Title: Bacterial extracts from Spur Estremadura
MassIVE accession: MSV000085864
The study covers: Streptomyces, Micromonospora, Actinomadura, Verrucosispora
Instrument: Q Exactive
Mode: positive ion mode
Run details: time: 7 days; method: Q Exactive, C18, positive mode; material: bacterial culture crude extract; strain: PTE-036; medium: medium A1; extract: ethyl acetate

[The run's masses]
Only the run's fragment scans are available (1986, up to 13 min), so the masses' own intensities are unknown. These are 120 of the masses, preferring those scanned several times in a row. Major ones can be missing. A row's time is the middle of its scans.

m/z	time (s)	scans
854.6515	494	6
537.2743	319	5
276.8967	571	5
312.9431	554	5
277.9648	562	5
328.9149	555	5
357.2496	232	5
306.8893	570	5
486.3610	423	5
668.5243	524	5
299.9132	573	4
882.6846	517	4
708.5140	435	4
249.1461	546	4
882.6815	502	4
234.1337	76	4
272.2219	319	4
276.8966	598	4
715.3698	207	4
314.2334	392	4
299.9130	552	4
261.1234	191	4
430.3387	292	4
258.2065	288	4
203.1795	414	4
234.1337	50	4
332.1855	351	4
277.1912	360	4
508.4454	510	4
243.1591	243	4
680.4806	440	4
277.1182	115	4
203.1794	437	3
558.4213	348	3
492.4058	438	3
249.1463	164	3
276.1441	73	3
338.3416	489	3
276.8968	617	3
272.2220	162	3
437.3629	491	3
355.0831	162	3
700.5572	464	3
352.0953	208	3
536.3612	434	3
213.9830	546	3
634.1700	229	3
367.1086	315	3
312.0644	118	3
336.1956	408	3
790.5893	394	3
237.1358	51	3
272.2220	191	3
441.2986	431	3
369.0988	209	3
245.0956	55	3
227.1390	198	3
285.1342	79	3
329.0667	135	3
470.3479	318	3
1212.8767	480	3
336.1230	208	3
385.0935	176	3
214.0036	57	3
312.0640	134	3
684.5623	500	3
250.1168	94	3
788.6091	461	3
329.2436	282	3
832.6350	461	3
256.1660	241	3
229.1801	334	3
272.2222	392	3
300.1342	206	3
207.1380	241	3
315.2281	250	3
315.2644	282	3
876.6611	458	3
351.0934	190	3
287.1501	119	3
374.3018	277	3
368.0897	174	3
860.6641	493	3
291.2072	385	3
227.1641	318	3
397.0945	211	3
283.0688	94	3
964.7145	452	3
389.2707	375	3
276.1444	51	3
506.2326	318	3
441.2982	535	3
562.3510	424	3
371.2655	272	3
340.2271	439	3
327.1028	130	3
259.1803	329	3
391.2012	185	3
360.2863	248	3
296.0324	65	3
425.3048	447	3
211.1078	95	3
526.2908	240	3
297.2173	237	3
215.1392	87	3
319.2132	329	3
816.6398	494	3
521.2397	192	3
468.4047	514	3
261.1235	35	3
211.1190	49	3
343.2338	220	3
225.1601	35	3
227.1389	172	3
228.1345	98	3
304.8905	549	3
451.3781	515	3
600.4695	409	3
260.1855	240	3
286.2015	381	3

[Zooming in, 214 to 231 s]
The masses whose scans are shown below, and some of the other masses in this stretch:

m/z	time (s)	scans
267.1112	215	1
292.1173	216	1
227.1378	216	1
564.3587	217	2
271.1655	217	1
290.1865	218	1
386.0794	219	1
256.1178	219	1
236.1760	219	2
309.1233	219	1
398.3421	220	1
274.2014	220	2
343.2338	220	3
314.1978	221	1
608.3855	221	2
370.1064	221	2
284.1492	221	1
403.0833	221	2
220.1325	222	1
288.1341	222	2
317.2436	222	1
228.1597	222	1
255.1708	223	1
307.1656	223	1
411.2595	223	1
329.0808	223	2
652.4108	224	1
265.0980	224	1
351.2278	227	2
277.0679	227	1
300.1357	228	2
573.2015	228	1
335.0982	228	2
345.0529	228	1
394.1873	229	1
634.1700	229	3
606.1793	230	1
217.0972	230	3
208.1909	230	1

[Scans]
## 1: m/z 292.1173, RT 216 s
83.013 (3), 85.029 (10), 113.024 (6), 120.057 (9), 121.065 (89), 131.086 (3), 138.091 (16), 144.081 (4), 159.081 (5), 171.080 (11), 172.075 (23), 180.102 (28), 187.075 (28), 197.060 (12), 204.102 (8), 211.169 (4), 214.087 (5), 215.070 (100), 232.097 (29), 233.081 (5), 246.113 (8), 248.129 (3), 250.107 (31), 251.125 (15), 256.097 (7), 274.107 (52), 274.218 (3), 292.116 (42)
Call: The ion is C15H18NO5+. Confidence 0.94.

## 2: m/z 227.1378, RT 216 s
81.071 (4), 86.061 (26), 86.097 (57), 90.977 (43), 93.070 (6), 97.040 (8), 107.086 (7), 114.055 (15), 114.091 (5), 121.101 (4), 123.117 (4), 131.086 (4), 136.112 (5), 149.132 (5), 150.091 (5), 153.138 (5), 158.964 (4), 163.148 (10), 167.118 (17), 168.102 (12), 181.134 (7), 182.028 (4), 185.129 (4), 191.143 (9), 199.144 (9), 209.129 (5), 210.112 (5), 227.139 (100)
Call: Likely formula C11H18N2O3 ([M+H]+, ion C11H19N2O3+). Confidence 0.94. Class: Carboxylic acids and derivatives.
Candidates for C11H18N2O3 [M+H]+, with the chance of each: CC(C)CC1NC(=O)C2C(O)CCN2C1=O, p=8%; cyclo(L-Leu-L-4-Hyp), CC(C)CC1NC(=O)C2CC(O)CN2C1=O, p=5%; not listed, p=87%

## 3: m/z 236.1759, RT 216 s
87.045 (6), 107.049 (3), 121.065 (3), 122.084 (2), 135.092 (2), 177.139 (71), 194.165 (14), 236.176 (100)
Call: The ion is C13H22N3O+. Confidence 0.99.

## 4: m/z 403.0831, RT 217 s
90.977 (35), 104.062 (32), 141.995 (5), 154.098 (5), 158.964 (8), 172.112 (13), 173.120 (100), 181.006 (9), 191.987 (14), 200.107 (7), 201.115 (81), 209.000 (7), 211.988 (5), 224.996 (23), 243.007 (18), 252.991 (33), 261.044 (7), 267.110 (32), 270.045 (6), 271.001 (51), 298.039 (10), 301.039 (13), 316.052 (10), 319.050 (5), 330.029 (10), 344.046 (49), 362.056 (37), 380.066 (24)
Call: Low-mass fragments fit 172.112 C12H14N+, 154.098 C7H12N3O+. Ranked ion formulas (unconfirmed): C14H20N4O6PS+ 0.23.

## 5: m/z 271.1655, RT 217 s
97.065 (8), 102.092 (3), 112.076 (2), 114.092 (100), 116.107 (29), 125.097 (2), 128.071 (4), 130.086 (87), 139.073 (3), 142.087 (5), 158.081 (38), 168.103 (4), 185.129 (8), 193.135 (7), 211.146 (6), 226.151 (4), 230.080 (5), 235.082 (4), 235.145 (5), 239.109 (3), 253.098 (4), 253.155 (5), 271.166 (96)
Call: Ion formula probably C13H23N2O4+. Confidence 0.81. Class: Carboxylic acids and derivatives.

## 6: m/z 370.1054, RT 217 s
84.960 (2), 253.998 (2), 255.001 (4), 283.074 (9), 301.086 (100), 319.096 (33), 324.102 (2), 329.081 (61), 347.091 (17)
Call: Ranked ion formulas (unconfirmed): C15H20N3O6S+ 0.14.

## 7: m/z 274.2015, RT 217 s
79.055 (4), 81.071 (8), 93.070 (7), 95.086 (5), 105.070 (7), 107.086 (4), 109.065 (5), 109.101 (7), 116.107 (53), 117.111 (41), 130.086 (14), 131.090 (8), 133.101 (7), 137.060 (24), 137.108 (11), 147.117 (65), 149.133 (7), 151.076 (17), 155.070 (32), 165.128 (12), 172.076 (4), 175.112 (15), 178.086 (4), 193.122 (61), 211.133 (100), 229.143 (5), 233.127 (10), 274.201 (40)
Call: The ion is C14H28NO4+. Confidence 0.96.

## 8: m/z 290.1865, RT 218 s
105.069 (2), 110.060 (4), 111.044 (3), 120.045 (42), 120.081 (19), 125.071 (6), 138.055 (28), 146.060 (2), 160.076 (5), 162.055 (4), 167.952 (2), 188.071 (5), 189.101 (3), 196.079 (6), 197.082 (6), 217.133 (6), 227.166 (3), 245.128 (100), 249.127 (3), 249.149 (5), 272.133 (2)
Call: Losses from the precursor: C2H7N to 245.128. Ion formula probably C16H24N3O2+. Confidence 0.80.

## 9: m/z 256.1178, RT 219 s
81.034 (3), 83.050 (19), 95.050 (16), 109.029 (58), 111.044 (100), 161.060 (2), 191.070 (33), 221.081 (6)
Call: The ion is C12H18NO5+. Confidence 1.00.

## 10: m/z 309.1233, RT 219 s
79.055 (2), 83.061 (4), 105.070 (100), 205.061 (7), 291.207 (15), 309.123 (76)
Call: Ion formula probably C18H17N2O3+. Confidence 0.58.

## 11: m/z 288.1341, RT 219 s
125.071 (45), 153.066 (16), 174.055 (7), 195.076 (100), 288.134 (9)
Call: The ion is C15H18N3O3+. Confidence 1.00.

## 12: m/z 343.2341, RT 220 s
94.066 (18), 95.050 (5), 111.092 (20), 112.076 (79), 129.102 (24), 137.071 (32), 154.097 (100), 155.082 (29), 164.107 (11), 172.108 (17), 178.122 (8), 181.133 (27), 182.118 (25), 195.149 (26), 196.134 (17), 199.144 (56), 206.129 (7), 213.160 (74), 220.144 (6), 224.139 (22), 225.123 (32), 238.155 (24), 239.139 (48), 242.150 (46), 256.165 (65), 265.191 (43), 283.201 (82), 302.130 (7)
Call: Likely formula C16H30N4O4 ([M+H]+, ion C16H31N4O4+). Confidence 0.80.

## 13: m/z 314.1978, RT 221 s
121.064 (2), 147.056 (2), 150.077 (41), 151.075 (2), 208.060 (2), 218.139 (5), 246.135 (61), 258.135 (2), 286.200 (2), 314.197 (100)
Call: C17H24N5O+ fits the precursor's mass; [M+H]+ of C17H23N5O. Structure not assigned.

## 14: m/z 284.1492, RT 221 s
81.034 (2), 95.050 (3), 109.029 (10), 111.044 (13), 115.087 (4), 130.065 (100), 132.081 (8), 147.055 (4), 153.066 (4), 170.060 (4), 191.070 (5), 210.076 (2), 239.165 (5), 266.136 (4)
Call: Formula only (level 4): C14H21NO5, [M+H]+.

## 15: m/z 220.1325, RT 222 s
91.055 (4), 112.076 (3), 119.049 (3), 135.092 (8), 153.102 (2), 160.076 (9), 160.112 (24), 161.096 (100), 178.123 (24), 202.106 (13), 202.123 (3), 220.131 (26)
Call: Losses from the precursor: C2H2O to 178.123, C2H4O2 to 160.112. Ion formula probably C13H18NO2+. Confidence 0.68.

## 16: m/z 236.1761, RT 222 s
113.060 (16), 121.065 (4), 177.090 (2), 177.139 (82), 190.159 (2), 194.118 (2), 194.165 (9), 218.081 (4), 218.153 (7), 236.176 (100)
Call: Losses from the precursor: C2H2O to 194.165. Ion formula probably C13H22N3O+. Confidence 0.58.

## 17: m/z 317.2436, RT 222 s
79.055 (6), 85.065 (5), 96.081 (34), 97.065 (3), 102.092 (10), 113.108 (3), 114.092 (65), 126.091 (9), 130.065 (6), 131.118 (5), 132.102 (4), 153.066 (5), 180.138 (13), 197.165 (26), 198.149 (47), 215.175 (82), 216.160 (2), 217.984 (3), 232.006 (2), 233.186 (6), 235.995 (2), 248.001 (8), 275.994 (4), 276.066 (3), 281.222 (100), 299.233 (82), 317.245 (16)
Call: Likely formula C16H32N2O4 ([M+H]+, ion C16H33N2O4+). Confidence 0.98.

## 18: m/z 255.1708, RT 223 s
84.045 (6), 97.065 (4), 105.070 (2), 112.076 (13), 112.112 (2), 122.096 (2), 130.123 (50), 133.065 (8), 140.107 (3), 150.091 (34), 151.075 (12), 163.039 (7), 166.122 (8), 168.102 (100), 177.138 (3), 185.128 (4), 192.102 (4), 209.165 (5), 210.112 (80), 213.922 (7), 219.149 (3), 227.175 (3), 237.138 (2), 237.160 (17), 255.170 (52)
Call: Likely formula C13H22N2O3 ([M+H]+, ion C13H23N2O3+). Confidence 0.73.

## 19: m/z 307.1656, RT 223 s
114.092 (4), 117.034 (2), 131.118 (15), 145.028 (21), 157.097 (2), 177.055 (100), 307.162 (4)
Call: [M+H]+, C16H22N2O4, COc1cc(C=CC(=O)NCCCCNC(C)=O)ccc1O, N-(4-acetamidobutyl)-3-(4-hydroxy-3-methoxyphenyl)prop-2-enamide [level 2]

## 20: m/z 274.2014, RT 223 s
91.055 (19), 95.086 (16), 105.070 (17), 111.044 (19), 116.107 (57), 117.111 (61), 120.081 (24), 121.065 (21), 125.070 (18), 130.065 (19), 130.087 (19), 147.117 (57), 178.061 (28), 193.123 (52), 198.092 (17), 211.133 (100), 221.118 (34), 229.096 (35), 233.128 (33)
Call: Ion formula probably C14H28NO4+. A better scan would help confirm this. Confidence 0.84.

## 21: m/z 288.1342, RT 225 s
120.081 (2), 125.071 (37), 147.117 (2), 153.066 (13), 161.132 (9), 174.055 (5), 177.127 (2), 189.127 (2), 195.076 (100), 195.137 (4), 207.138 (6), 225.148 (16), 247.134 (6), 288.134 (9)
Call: The ion is C15H18N3O3+. Confidence 1.00.

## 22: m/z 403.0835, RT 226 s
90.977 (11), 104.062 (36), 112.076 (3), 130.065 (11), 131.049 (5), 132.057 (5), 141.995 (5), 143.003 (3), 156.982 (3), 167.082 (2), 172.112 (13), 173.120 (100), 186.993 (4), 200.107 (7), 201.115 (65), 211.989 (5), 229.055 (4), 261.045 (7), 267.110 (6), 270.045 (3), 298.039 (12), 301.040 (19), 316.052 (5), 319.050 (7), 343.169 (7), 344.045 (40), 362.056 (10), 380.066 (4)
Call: Low-mass fragments fit 172.112 C12H14N+, 130.065 C9H8N+.

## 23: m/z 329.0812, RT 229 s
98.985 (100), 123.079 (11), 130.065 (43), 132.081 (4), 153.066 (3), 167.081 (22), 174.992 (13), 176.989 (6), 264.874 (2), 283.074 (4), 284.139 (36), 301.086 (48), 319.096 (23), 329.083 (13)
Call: Losses from the precursor: CO to 301.086. Low-mass fragments fit 167.081 C8H11N2O2+, 130.065 C9H8N+. Possible markers: 130.065 (indole methylene).

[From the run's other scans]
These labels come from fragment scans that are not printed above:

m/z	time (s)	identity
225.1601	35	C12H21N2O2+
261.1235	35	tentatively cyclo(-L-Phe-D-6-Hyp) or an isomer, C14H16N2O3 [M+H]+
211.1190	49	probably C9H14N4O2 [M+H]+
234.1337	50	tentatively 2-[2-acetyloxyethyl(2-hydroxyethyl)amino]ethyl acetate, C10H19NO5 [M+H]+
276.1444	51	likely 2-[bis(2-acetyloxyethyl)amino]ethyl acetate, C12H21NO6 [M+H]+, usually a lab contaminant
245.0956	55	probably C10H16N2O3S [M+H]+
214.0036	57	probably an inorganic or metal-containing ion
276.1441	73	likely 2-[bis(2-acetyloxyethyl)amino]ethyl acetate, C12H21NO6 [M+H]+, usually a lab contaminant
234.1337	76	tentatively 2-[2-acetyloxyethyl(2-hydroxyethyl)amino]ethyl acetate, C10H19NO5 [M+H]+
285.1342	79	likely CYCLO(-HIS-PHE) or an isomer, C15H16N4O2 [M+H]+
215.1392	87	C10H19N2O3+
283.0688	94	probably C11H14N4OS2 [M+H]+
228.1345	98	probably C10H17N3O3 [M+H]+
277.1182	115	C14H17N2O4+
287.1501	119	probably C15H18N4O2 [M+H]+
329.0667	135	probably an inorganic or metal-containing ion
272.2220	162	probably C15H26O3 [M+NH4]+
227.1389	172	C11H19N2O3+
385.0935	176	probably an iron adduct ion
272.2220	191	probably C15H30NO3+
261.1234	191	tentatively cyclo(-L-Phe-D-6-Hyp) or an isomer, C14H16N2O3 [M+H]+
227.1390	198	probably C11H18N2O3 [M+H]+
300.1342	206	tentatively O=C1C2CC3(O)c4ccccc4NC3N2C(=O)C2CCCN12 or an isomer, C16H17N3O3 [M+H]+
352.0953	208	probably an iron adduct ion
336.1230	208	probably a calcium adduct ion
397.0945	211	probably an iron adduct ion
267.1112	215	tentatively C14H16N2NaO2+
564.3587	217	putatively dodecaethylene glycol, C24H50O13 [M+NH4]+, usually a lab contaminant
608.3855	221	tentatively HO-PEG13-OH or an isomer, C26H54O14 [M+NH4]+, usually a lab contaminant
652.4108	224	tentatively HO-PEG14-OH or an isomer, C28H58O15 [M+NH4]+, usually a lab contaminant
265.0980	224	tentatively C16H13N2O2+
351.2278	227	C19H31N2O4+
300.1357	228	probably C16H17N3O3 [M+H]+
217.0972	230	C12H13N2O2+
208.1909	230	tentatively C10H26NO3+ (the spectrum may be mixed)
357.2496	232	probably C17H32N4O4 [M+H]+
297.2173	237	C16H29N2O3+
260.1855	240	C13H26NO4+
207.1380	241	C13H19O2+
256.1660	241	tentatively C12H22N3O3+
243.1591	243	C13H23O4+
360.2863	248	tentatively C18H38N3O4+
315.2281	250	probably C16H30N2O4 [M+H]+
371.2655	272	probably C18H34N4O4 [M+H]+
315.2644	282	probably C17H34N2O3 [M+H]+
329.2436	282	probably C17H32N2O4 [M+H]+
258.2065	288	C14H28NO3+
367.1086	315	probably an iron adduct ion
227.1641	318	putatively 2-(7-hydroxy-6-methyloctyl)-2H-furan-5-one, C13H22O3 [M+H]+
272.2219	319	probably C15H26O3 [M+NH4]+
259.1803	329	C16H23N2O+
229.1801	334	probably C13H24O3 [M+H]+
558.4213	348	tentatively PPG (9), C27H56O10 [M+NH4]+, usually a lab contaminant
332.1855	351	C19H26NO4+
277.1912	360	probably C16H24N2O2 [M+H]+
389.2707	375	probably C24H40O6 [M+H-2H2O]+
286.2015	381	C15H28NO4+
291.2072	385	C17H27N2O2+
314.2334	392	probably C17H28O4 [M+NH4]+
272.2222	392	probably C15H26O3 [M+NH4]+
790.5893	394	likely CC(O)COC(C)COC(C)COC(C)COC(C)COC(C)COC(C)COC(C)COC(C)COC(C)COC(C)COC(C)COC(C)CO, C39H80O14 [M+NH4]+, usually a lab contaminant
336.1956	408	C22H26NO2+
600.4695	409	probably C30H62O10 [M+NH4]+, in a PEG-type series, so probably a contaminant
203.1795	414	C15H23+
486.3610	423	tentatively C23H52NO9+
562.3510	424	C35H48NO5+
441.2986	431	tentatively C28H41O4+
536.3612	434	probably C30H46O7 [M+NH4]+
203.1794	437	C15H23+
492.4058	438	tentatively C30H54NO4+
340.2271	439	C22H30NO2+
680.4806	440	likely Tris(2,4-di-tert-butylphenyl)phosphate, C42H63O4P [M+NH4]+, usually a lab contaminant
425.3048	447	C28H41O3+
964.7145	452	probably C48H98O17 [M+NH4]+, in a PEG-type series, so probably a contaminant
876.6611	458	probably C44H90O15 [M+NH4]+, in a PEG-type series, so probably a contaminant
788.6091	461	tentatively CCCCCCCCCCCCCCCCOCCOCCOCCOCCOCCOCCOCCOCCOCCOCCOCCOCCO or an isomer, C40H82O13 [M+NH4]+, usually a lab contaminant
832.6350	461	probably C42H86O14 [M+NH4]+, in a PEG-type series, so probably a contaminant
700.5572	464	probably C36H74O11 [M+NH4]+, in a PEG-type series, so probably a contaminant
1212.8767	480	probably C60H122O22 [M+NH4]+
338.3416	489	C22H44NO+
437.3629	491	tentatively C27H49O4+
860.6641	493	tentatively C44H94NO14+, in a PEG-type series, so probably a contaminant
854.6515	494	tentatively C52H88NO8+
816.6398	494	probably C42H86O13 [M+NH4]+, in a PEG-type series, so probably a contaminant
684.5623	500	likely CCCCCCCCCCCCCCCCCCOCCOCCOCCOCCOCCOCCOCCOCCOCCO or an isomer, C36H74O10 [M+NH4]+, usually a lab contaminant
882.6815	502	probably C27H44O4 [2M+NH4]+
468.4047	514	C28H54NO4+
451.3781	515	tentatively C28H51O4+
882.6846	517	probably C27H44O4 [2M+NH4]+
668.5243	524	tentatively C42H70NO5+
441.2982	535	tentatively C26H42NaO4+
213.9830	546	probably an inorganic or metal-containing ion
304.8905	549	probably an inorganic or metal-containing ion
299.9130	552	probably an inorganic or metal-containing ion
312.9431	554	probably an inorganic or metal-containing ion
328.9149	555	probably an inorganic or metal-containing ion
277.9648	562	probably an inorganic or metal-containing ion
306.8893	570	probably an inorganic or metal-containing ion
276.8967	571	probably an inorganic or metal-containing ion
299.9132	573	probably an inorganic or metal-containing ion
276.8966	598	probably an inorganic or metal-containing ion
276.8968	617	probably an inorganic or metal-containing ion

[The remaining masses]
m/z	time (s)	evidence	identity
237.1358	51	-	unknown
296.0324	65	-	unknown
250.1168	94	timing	probably [M+Na]+ of the molecule that gives 228.1345 (C10H17N3O3)
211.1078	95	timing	probably [M+H-NH3]+ of the molecule that gives 228.1345 (C10H17N3O3)
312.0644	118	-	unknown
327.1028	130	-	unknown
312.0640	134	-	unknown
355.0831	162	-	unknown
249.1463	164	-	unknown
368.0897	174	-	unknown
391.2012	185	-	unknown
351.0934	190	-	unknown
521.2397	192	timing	probably [2M+H]+ of the molecule that gives 261.1234 (tentatively cyclo(-L-Phe-D-6-Hyp) or an isomer)
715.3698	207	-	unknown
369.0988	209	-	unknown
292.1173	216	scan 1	C15H18NO5+
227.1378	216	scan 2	probably C11H18N2O3 [M+H]+
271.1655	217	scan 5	tentatively C13H23N2O4+
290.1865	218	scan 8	tentatively C16H24N3O2+
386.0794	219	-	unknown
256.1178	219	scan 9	C12H18NO5+
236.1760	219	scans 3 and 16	C13H22N3O+
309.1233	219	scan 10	tentatively C18H17N2O3+
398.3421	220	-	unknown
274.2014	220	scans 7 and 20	C14H28NO4+
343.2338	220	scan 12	probably C16H30N4O4 [M+H]+
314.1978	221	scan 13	probably C17H23N5O [M+H]+
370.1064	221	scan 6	unknown
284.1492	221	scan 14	probably C14H21NO5 [M+H]+
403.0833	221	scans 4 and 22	unknown
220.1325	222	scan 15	tentatively C13H18NO2+
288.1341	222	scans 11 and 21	C15H18N3O3+
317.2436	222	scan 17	probably C16H32N2O4 [M+H]+
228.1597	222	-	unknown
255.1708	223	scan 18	probably C13H22N2O3 [M+H]+
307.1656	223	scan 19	putatively N-(4-acetamidobutyl)-3-(4-hydroxy-3-methoxyphenyl)prop-2-enamide, C16H22N2O4 [M+H]+
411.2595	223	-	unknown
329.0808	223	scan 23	unknown
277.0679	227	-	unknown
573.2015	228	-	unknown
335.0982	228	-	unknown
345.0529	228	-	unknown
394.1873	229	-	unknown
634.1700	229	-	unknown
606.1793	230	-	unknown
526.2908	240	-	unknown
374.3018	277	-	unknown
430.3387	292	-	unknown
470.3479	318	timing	probably [2M+NH4]+ of the molecule that gives 227.1641 (putatively 2-(7-hydroxy-6-methyloctyl)-2H-furan-5-one)
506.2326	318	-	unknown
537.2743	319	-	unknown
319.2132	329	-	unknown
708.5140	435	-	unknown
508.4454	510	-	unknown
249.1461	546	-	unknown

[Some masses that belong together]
- At 98 s, 3 masses probably come from one molecule, C10H17N3O3: 228.1345 [M+H]+, 250.1168 [M+Na]+ and 211.1078 [M+H-NH3]+.
- At 191 s, 2 masses probably come from one molecule, tentatively cyclo(-L-Phe-D-6-Hyp) or an isomer (C14H16N2O3): 261.1234 [M+H]+ and 521.2397 [2M+H]+.
- At 318 s, 2 masses probably come from one molecule, putatively 2-(7-hydroxy-6-methyloctyl)-2H-furan-5-one (C13H22O3): 227.1641 [M+H]+ and 470.3479 [2M+NH4]+.